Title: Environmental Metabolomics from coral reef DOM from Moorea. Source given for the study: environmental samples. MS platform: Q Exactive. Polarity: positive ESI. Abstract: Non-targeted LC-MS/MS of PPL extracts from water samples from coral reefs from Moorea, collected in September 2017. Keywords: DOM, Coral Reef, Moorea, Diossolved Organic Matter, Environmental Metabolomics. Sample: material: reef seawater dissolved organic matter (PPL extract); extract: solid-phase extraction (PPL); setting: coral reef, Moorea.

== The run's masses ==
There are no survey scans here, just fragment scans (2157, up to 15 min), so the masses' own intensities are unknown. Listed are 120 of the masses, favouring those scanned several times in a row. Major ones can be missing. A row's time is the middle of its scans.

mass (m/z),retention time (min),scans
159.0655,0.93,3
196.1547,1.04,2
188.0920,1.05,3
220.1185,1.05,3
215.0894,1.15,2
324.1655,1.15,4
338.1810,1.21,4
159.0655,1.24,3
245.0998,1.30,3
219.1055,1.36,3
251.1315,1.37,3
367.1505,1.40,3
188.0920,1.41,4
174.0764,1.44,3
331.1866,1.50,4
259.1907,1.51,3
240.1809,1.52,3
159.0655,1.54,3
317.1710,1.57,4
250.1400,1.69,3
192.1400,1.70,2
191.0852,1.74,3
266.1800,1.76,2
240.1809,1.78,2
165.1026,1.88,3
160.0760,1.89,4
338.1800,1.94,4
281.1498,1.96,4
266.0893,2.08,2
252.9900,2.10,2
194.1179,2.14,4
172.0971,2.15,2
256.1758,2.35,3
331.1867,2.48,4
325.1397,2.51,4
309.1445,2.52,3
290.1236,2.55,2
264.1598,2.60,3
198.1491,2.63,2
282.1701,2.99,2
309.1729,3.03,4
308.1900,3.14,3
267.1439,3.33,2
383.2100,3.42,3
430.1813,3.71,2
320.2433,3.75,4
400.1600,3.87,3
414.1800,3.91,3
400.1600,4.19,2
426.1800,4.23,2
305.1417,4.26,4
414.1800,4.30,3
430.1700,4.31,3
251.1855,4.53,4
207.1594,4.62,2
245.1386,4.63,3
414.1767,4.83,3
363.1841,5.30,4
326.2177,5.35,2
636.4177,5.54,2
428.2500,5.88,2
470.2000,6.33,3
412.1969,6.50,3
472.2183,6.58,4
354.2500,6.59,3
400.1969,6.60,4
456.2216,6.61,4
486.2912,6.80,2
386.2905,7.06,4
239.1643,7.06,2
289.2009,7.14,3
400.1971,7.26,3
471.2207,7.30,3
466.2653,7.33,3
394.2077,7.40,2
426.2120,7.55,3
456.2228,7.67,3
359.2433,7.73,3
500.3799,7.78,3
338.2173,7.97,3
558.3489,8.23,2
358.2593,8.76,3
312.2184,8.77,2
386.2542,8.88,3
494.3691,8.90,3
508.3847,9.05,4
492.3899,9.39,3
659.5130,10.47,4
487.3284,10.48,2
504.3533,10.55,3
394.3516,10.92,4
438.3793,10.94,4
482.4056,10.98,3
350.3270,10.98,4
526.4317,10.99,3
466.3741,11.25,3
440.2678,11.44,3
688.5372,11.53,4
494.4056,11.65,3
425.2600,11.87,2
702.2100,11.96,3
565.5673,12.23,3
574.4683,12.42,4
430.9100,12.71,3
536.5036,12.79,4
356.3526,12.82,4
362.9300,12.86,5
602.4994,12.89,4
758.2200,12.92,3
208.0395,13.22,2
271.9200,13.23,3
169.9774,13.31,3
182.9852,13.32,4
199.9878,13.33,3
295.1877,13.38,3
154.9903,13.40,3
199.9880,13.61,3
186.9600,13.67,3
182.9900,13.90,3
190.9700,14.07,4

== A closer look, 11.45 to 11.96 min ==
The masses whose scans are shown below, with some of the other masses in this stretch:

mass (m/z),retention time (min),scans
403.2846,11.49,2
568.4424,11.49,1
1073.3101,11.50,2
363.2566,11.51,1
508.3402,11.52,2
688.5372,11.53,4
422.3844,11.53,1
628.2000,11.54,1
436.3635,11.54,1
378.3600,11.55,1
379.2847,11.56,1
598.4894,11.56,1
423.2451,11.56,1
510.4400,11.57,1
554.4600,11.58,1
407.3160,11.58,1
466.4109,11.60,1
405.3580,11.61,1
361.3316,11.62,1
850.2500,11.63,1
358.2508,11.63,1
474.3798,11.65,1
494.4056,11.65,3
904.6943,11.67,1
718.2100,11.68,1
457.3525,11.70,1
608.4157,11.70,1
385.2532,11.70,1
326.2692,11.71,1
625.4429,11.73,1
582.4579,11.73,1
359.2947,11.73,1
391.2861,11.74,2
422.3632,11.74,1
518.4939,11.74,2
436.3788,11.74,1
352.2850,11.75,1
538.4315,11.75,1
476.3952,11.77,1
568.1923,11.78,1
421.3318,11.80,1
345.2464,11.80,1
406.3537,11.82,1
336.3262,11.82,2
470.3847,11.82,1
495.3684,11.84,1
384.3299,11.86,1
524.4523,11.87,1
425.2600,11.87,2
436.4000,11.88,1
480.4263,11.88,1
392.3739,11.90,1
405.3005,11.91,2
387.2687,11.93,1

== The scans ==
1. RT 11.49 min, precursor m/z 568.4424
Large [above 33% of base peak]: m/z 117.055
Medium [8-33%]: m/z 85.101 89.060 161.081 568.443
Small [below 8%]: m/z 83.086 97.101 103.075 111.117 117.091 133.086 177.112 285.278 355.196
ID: C29H62NO9+; most likely C29H58O9 as [M+NH4]+. No structure assigned. Estimated probability 0.99. Likely class: Carboxylic acids and derivatives.
Assigned peaks:
- 85.101 = C6H13+
- 89.060 = C4H9O2+
- 117.055 = C5H9O3+
- 133.086 = C6H13O3+
- 161.081 = C7H13O4+
- 177.112 = C8H17O4+
- 568.443 = C29H62NO9+ precursor
Structure candidates for C29H58O9 [M+NH4]+, most likely first:
- CCCCCCCCCCCCCCOCCOCCOCCOCCOCCOCCOCC(=O)OC (in silico) 0.21
- other 0.79

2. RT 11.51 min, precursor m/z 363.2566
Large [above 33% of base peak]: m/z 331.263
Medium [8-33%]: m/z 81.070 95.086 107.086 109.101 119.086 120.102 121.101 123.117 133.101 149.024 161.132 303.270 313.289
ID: Fragments with one fitting formula: 161.132 C12H17+, 133.101 C10H13+, 123.117 C9H15+, 121.101 C9H13+, 120.102 C5H14NO2+, 119.086 C9H11+, 109.101 C8H13+, 107.086 C8H11+, 95.086 C7H11+, 81.070 C6H9+.

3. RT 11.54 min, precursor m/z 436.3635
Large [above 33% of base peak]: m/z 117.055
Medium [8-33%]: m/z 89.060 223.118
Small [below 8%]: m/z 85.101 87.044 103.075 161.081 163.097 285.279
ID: C23H50NO6+; most likely C23H46O6 as [M+NH4]+. No structure assigned. Estimated probability 0.99.
Assigned peaks:
- 85.101 = C6H13+
- 87.044 = C4H7O2+
- 117.055 = C5H9O3+
- 163.097 = C7H15O4+
- 223.118 = C9H19O6+
Structure candidates for C23H46O6 [M+NH4]+, most likely first:
- CCCCCCCCCCCCCCOCCOCCOCCOCC(=O)OC (in silico) 0.20
- other 0.80

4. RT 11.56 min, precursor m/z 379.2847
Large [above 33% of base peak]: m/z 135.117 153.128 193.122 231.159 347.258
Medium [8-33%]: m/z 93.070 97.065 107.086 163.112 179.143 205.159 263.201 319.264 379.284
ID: The ion is C23H39O4+. Estimated probability 0.97.
Assigned peaks:
- 93.070 = C7H9+
- 97.065 = C6H9O+
- 107.086 = C8H11+
- 135.117 = C10H15+
- 153.128 = C10H17O+
- 163.112 = C11H15O+
- 179.143 = C12H19O+
- 193.122 = C12H17O2+
- 205.159 = C14H21O+
- 231.159 = C12H23O4+
- 263.201 = C17H27O2+
- 319.264 = C21H35O2+ (C2H4O2 lost)
- 347.258 = C22H35O3+ (CH4O lost)
- 379.284 = C23H39O4+ precursor

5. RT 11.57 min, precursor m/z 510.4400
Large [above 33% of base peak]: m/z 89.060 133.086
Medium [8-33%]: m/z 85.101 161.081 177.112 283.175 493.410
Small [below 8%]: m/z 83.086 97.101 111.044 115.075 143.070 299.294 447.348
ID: C27H60NO7+; most likely C27H56O7 as [M+NH4]+. No structure assigned. Estimated probability 0.98. Likely class: Organooxygen compounds.
Assigned peaks:
- 85.101 = C6H13+
- 97.101 = C7H13+
- 111.044 = C6H7O2+
- 143.070 = C7H11O3+
- 161.081 = C7H13O4+
- 283.175 = C12H27O7+
- 493.410 = C27H57O7+ (NH3 lost)
Structure candidates for C27H56O7 [M+NH4]+, most likely first:
- CCCCCCCCCCCCCCCOCCOCCOCCOCCOCCOCCO 0.50
- other 0.50

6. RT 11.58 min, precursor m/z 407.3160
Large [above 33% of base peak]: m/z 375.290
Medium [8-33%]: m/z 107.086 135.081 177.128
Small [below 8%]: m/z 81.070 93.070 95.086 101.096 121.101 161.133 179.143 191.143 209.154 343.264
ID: The ion is C25H43O4+. Estimated probability 0.97.
Assigned peaks:
- 81.070 = C6H9+
- 93.070 = C7H9+
- 95.086 = C7H11+
- 101.096 = C6H13O+
- 107.086 = C8H11+
- 121.101 = C9H13+
- 135.081 = C9H11O+
- 161.133 = C12H17+
- 177.128 = C12H17O+
- 179.143 = C12H19O+
- 191.143 = C13H19O+
- 209.154 = C13H21O2+
- 343.264 = C23H35O2+
- 375.290 = C24H39O3+ (CH4O lost)

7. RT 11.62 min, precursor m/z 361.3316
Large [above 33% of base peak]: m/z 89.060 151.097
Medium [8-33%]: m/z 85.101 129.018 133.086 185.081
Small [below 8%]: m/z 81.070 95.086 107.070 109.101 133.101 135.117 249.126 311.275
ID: C21H45O4+; most likely C21H44O4 as [M+H]+. No structure assigned. Estimated probability 0.98. Likely class: Organooxygen compounds.
Assigned peaks:
- 85.101 = C6H13+
- 151.097 = C6H15O4+
Structure candidates for C21H44O4 [M+H]+, most likely first:
- 2-[2-(2-pentadecoxyethoxy)ethoxy]ethanol, CCCCCCCCCCCCCCCOCCOCCOCCO 0.43
- other 0.57

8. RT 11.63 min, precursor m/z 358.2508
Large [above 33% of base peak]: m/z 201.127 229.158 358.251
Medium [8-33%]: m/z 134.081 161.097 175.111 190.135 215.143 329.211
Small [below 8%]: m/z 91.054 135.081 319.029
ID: Fragments with one fitting formula: 135.081 C9H11O+, 134.081 C5H12NO3+, 91.054 C7H7+. Formula candidates: C19H37NO3P+ 0.15.

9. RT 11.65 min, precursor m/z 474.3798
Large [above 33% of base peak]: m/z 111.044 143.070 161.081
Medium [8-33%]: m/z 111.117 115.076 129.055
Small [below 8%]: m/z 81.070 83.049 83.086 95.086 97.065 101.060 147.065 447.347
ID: C26H52NO6+; most likely C26H48O6 as [M+NH4]+. No structure assigned. Estimated probability 0.95. Likely class: Fatty Acyls.
Assigned peaks:
- 81.070 = C6H9+
- 83.049 = C5H7O+
- 83.086 = C6H11+
- 95.086 = C7H11+
- 97.065 = C6H9O+
- 101.060 = C5H9O2+
- 111.044 = C6H7O2+
- 111.117 = C8H15+
- 115.076 = C6H11O2+
- 129.055 = C6H9O3+
- 143.070 = C7H11O3+
- 161.081 = C7H13O4+

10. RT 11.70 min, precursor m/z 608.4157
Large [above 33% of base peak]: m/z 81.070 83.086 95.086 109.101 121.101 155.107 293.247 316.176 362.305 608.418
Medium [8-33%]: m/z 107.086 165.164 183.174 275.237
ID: The ion is C34H58NO8+. Estimated probability 0.99.
Assigned peaks:
- 81.070 = C6H9+
- 83.086 = C6H11+
- 95.086 = C7H11+
- 107.086 = C8H11+
- 109.101 = C8H13+
- 121.101 = C9H13+
- 155.107 = C9H15O2+
- 165.164 = C12H21+
- 183.174 = C12H23O+
- 275.237 = C19H31O+
- 293.247 = C19H33O2+
- 316.176 = C15H26NO6+
- 362.305 = C23H40NO2+
- 608.418 = C34H58NO8+ precursor

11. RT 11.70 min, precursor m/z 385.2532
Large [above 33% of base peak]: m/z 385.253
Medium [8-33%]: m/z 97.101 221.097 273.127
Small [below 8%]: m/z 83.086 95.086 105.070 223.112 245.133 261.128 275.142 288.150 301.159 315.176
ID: Level 4: C28H33O+.
Assigned peaks:
- 83.086 = C6H11+
- 95.086 = C7H11+
- 97.101 = C7H13+
- 105.070 = C8H9+
- 221.097 = C16H13O+
- 223.112 = C16H15O+
- 245.133 = C19H17+
- 261.128 = C19H17O+
- 273.127 = C20H17O+
- 275.142 = C20H19O+
- 288.150 = C21H20O+•
- 301.159 = C22H21O+ (C6H12 lost)
- 315.176 = C23H23O+ (C5H10 lost)
- 385.253 = C28H33O+ precursor

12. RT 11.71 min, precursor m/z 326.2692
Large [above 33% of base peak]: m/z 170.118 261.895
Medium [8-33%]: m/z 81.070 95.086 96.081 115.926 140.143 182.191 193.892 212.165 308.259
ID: C19H36NO3+; most likely C19H35NO3 as [M+H]+. No structure assigned. Estimated probability 0.74.
Assigned peaks:
- 81.070 = C6H9+
- 95.086 = C7H11+
- 96.081 = C6H10N+
- 140.143 = C9H18N+
- 170.118 = C9H16NO2+
- 182.191 = C12H24N+
- 212.165 = C12H22NO2+
- 308.259 = C19H34NO2+ (H2O lost)

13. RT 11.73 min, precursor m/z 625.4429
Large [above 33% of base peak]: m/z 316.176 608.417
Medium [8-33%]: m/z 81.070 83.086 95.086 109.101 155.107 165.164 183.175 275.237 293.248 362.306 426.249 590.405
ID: C34H61N2O8+; most likely C34H57NO8 as [M+NH4]+. No structure assigned. Estimated probability 0.78.
Assigned peaks:
- 81.070 = C6H9+
- 83.086 = C6H11+
- 95.086 = C7H11+
- 109.101 = C8H13+
- 155.107 = C9H15O2+
- 165.164 = C12H21+
- 183.175 = C12H23O+
- 275.237 = C19H31O+
- 293.248 = C19H33O2+
- 316.176 = C15H26NO6+
- 362.306 = C23H40NO2+
- 426.249 = C22H36NO7+
- 590.405 = C34H56NO7+ (H2O + NH3 lost)
- 608.417 = C34H58NO8+ (NH3 lost)

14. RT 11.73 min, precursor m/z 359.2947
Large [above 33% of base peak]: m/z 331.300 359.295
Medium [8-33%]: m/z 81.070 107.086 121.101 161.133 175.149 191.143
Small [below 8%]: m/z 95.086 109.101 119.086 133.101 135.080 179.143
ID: The ion is C24H39O2+. Estimated probability 1.00.
Assigned peaks:
- 81.070 = C6H9+
- 95.086 = C7H11+
- 107.086 = C8H11+
- 109.101 = C8H13+
- 119.086 = C9H11+
- 121.101 = C9H13+
- 133.101 = C10H13+
- 135.080 = C9H11O+
- 161.133 = C12H17+
- 175.149 = C13H19+
- 179.143 = C12H19O+
- 191.143 = C13H19O+
- 331.300 = C23H39O+ (CO lost)
- 359.295 = C24H39O2+ precursor

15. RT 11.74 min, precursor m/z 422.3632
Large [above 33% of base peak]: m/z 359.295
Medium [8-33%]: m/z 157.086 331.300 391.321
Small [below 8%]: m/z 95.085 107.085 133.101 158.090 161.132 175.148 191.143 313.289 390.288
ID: The ion is C26H48NO3+. Estimated probability 0.97.
Assigned peaks:
- 95.085 = C7H11+
- 133.101 = C10H13+
- 157.086 = C8H13O3+
- 175.148 = C13H19+
- 331.300 = C23H39O+ (C3H9NO2 lost)
- 359.295 = C24H39O2+
- 391.321 = C25H43O3+ (CH5N lost)

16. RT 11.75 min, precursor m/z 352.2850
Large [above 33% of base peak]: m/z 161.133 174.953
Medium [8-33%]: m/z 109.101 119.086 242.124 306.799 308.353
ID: Tentative composition C21H38NO3+. Estimated probability 0.90.
Assigned peaks:
- 109.101 = C8H13+
- 119.086 = C9H11+
- 161.133 = C12H17+
Structure candidates, most likely first:
- C=C1CCC2C(CNCCO)C(C3(C)CCC(O)CC3O)CCC12C as [M+H]+ 0.22
- Grindelic acid methyl ester, COC(=O)CC1(C)CCC2(O1)C(C)=CCC1C(C)(C)CCCC12C as [M+NH4]+ 0.15
- other 0.63

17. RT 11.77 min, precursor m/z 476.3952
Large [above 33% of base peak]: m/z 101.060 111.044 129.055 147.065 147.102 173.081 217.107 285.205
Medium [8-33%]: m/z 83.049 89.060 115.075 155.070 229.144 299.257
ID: C26H54NO6+; most likely C26H50O6 as [M+NH4]+. No structure assigned. Estimated probability 0.98.
Assigned peaks:
- 83.049 = C5H7O+
- 101.060 = C5H9O2+
- 111.044 = C6H7O2+
- 115.075 = C6H11O2+
- 129.055 = C6H9O3+
- 147.065 = C6H11O4+
- 147.102 = C7H15O3+
- 155.070 = C8H11O3+
- 173.081 = C8H13O4+
- 217.107 = C10H17O5+
- 229.144 = C12H21O4+
- 299.257 = C18H35O3+

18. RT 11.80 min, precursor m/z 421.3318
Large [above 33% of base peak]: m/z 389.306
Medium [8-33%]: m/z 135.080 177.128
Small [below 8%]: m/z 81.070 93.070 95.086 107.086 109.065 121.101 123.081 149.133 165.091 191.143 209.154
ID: The ion is C26H45O4+. Estimated probability 0.94.
Assigned peaks:
- 81.070 = C6H9+
- 93.070 = C7H9+
- 95.086 = C7H11+
- 107.086 = C8H11+
- 109.065 = C7H9O+
- 121.101 = C9H13+
- 123.081 = C8H11O+
- 135.080 = C9H11O+
- 149.133 = C11H17+
- 165.091 = C10H13O2+
- 177.128 = C12H17O+
- 191.143 = C13H19O+
- 209.154 = C13H21O2+
- 389.306 = C25H41O3+ (CH4O lost)

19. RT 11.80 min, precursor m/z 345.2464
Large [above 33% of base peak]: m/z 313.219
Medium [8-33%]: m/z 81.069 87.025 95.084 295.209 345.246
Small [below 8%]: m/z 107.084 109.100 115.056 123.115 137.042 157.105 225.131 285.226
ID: Neutral losses: CH4O to 313.219. Formula candidates: C19H37O3S+ 0.20.

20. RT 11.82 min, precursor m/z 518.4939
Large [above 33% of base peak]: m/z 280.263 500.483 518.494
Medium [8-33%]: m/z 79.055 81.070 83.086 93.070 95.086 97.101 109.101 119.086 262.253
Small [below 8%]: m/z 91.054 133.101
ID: The ion is C34H64NO2+. Estimated probability 0.93.
Assigned peaks:
- 79.055 = C6H7+
- 81.070 = C6H9+
- 83.086 = C6H11+
- 91.054 = C7H7+
- 93.070 = C7H9+
- 95.086 = C7H11+
- 97.101 = C7H13+
- 109.101 = C8H13+
- 119.086 = C9H11+
- 133.101 = C10H13+
- 262.253 = C18H32N+
- 280.263 = C18H34NO+
- 500.483 = C34H62NO+ (H2O lost)
- 518.494 = C34H64NO2+ precursor

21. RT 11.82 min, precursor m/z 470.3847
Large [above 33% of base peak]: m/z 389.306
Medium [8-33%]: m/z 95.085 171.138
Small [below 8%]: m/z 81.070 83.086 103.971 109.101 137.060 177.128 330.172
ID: Tentative composition C27H52NO5+. Another ion of the same compound would help confirm this. Estimated probability 0.69.
Assigned peaks:
- 81.070 = C6H9+
- 83.086 = C6H11+
- 95.085 = C7H11+
- 109.101 = C8H13+
- 137.060 = C8H9O2+
- 171.138 = C10H19O2+
- 177.128 = C12H17O+
- 389.306 = C25H41O3+

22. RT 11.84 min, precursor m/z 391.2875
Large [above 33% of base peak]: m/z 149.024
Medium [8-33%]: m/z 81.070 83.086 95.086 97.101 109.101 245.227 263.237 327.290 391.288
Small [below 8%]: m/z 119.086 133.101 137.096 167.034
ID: Fragments with one fitting formula: 137.096 C9H13O+, 133.101 C10H13+, 119.086 C9H11+, 109.101 C8H13+, 97.101 C7H13+, 95.086 C7H11+, 83.086 C6H11+, 81.070 C6H9+. Formula candidates: C21H43O4S+ 0.27.

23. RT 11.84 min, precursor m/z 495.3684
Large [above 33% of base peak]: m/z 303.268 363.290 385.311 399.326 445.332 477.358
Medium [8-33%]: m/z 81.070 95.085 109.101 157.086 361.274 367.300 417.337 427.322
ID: The ion is C29H51O6+. Estimated probability 0.98.
Assigned peaks:
- 81.070 = C6H9+
- 95.085 = C7H11+
- 109.101 = C8H13+
- 157.086 = C8H13O3+
- 303.268 = C21H35O+
- 361.274 = C23H37O3+
- 363.290 = C23H39O3+
- 367.300 = C26H39O+
- 385.311 = C26H41O2+
- 399.326 = C27H43O2+
- 417.337 = C27H45O3+ (C2H6O3 lost)
- 427.322 = C28H43O3+
- 445.332 = C28H45O4+
- 477.358 = C29H49O5+ (H2O lost)

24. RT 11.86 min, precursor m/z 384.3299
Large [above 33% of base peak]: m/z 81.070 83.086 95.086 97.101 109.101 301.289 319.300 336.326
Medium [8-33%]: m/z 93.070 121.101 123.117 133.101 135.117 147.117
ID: C23H46NOS+; most likely C23H45NOS as [M+H]+. No structure assigned. Estimated probability 0.85.
Assigned peaks:
- 81.070 = C6H9+
- 83.086 = C6H11+
- 93.070 = C7H9+
- 95.086 = C7H11+
- 97.101 = C7H13+
- 109.101 = C8H13+
- 121.101 = C9H13+
- 123.117 = C9H15+
- 133.101 = C10H13+
- 135.117 = C10H15+
- 147.117 = C11H15+
- 301.289 = C22H37+
- 319.300 = C22H39O+
- 336.326 = C22H42NO+ (CH4S lost)

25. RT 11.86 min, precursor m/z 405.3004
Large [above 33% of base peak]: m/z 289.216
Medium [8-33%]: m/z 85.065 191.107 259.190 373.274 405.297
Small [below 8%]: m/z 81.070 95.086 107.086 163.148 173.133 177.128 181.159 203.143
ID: The ion is C25H41O4+. Estimated probability 0.97.
Assigned peaks:
- 81.070 = C6H9+
- 85.065 = C5H9O+
- 95.086 = C7H11+
- 107.086 = C8H11+
- 163.148 = C12H19+
- 173.133 = C13H17+
- 177.128 = C12H17O+
- 181.159 = C12H21O+
- 191.107 = C12H15O2+
- 203.143 = C14H19O+
- 259.190 = C14H27O4+
- 289.216 = C19H29O2+
- 373.274 = C24H37O3+ (CH4O lost)
- 405.297 = C25H41O4+ precursor

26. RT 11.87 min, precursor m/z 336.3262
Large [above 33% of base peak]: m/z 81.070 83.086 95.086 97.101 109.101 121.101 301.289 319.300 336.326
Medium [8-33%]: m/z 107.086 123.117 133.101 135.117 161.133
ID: The ion is C22H42NO+. Estimated probability 0.99.
Assigned peaks:
- 81.070 = C6H9+
- 83.086 = C6H11+
- 95.086 = C7H11+
- 97.101 = C7H13+
- 107.086 = C8H11+
- 109.101 = C8H13+
- 121.101 = C9H13+
- 123.117 = C9H15+
- 133.101 = C10H13+
- 135.117 = C10H15+
- 161.133 = C12H17+
- 301.289 = C22H37+ (H2O + NH3 lost)
- 319.300 = C22H39O+ (NH3 lost)
- 336.326 = C22H42NO+ precursor

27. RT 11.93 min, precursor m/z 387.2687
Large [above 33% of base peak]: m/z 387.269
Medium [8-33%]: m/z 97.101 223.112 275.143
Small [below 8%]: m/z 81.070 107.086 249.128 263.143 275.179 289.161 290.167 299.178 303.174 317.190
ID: Formula candidates: C28H35O+ 0.85. If C28H35O+: assigned ions: 317.190 C23H25O+, 303.174 C22H23O+, 275.179 C21H23+, 275.143 C20H19O+, 263.143 C19H19O+, 249.128 C18H17O+, 223.112 C16H15O+, 107.086 C8H11+, 97.101 C7H13+, 81.070 C6H9+.

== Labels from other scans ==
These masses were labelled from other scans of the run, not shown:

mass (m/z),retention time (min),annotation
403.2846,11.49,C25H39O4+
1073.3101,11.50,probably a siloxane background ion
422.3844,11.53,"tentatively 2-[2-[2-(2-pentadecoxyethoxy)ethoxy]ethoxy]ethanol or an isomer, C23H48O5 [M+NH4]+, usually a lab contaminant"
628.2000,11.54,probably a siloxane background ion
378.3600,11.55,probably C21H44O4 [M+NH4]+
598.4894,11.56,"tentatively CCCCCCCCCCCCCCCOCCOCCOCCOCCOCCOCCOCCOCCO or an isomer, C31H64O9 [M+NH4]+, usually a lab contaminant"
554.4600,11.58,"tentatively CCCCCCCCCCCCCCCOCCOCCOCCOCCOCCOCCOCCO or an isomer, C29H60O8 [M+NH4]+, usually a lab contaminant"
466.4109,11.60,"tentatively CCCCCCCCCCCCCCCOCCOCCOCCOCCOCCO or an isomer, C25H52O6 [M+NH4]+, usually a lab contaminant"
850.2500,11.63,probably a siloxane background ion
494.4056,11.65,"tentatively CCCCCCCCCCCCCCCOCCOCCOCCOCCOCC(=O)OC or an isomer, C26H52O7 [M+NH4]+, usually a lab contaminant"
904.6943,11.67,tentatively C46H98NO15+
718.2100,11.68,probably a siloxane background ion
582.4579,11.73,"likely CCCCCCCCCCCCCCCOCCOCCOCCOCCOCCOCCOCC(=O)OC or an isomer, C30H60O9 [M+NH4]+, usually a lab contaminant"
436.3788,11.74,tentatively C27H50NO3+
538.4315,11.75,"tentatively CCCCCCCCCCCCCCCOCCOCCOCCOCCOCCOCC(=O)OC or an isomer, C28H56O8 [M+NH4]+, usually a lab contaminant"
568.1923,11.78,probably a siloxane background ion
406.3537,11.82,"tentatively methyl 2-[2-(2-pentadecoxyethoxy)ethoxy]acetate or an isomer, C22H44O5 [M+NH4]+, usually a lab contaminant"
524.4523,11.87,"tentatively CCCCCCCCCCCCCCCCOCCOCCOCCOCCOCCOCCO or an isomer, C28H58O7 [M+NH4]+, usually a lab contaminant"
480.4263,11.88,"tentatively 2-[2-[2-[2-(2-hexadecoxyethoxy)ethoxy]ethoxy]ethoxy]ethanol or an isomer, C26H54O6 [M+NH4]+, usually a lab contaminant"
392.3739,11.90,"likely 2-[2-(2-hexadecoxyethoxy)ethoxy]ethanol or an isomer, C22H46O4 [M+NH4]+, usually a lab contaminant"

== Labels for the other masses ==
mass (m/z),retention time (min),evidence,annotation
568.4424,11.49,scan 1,probably C29H58O9 [M+NH4]+
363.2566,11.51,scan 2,no label
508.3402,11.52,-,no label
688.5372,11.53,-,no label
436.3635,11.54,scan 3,probably C23H46O6 [M+NH4]+
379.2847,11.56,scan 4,C23H39O4+
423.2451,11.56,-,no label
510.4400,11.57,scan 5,probably C27H56O7 [M+NH4]+
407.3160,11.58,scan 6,C25H43O4+
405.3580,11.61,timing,"probably [M+H]+ of the molecule that gives 422.3844 (C23H48O5), usually a lab contaminant"
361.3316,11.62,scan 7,probably C21H44O4 [M+H]+
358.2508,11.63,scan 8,no label
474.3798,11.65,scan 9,probably C26H48O6 [M+NH4]+
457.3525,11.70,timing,probably [M+H]+ of the molecule that gives 474.3798 (C26H48O6)
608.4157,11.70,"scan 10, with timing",probably [M+H]+ of the molecule that gives 625.4429 (C34H57NO8)
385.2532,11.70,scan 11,C28H33O+
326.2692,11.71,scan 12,probably C19H35NO3 [M+H]+
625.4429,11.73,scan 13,probably C34H57NO8 [M+NH4]+
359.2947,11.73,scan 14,C24H39O2+
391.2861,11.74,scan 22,no label
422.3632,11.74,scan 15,C26H48NO3+
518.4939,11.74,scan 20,C34H64NO2+
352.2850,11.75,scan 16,tentatively C21H38NO3+
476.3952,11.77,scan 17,probably C26H50O6 [M+NH4]+
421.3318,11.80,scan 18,C26H45O4+
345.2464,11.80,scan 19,no label
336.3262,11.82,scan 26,C22H42NO+
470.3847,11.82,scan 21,tentatively C27H52NO5+
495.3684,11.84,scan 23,C29H51O6+
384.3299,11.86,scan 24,probably C23H45NOS [M+H]+
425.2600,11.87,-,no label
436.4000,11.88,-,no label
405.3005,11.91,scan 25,C25H41O4+
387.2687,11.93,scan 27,no label

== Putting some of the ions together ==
- At 11.53 min, 2 masses probably come from one molecule, tentatively 2-[2-[2-(2-pentadecoxyethoxy)ethoxy]ethoxy]ethanol or an isomer (C23H48O5), usually a lab contaminant: 422.3844 [M+NH4]+ and 405.3580 [M+H]+.
- At 11.65 min, 2 masses probably come from one molecule, C26H48O6: 474.3798 [M+NH4]+ and 457.3525 [M+H]+.
- At 11.73 min, 2 masses probably come from one molecule, C34H57NO8: 625.4429 [M+NH4]+ and 608.4157 [M+H]+.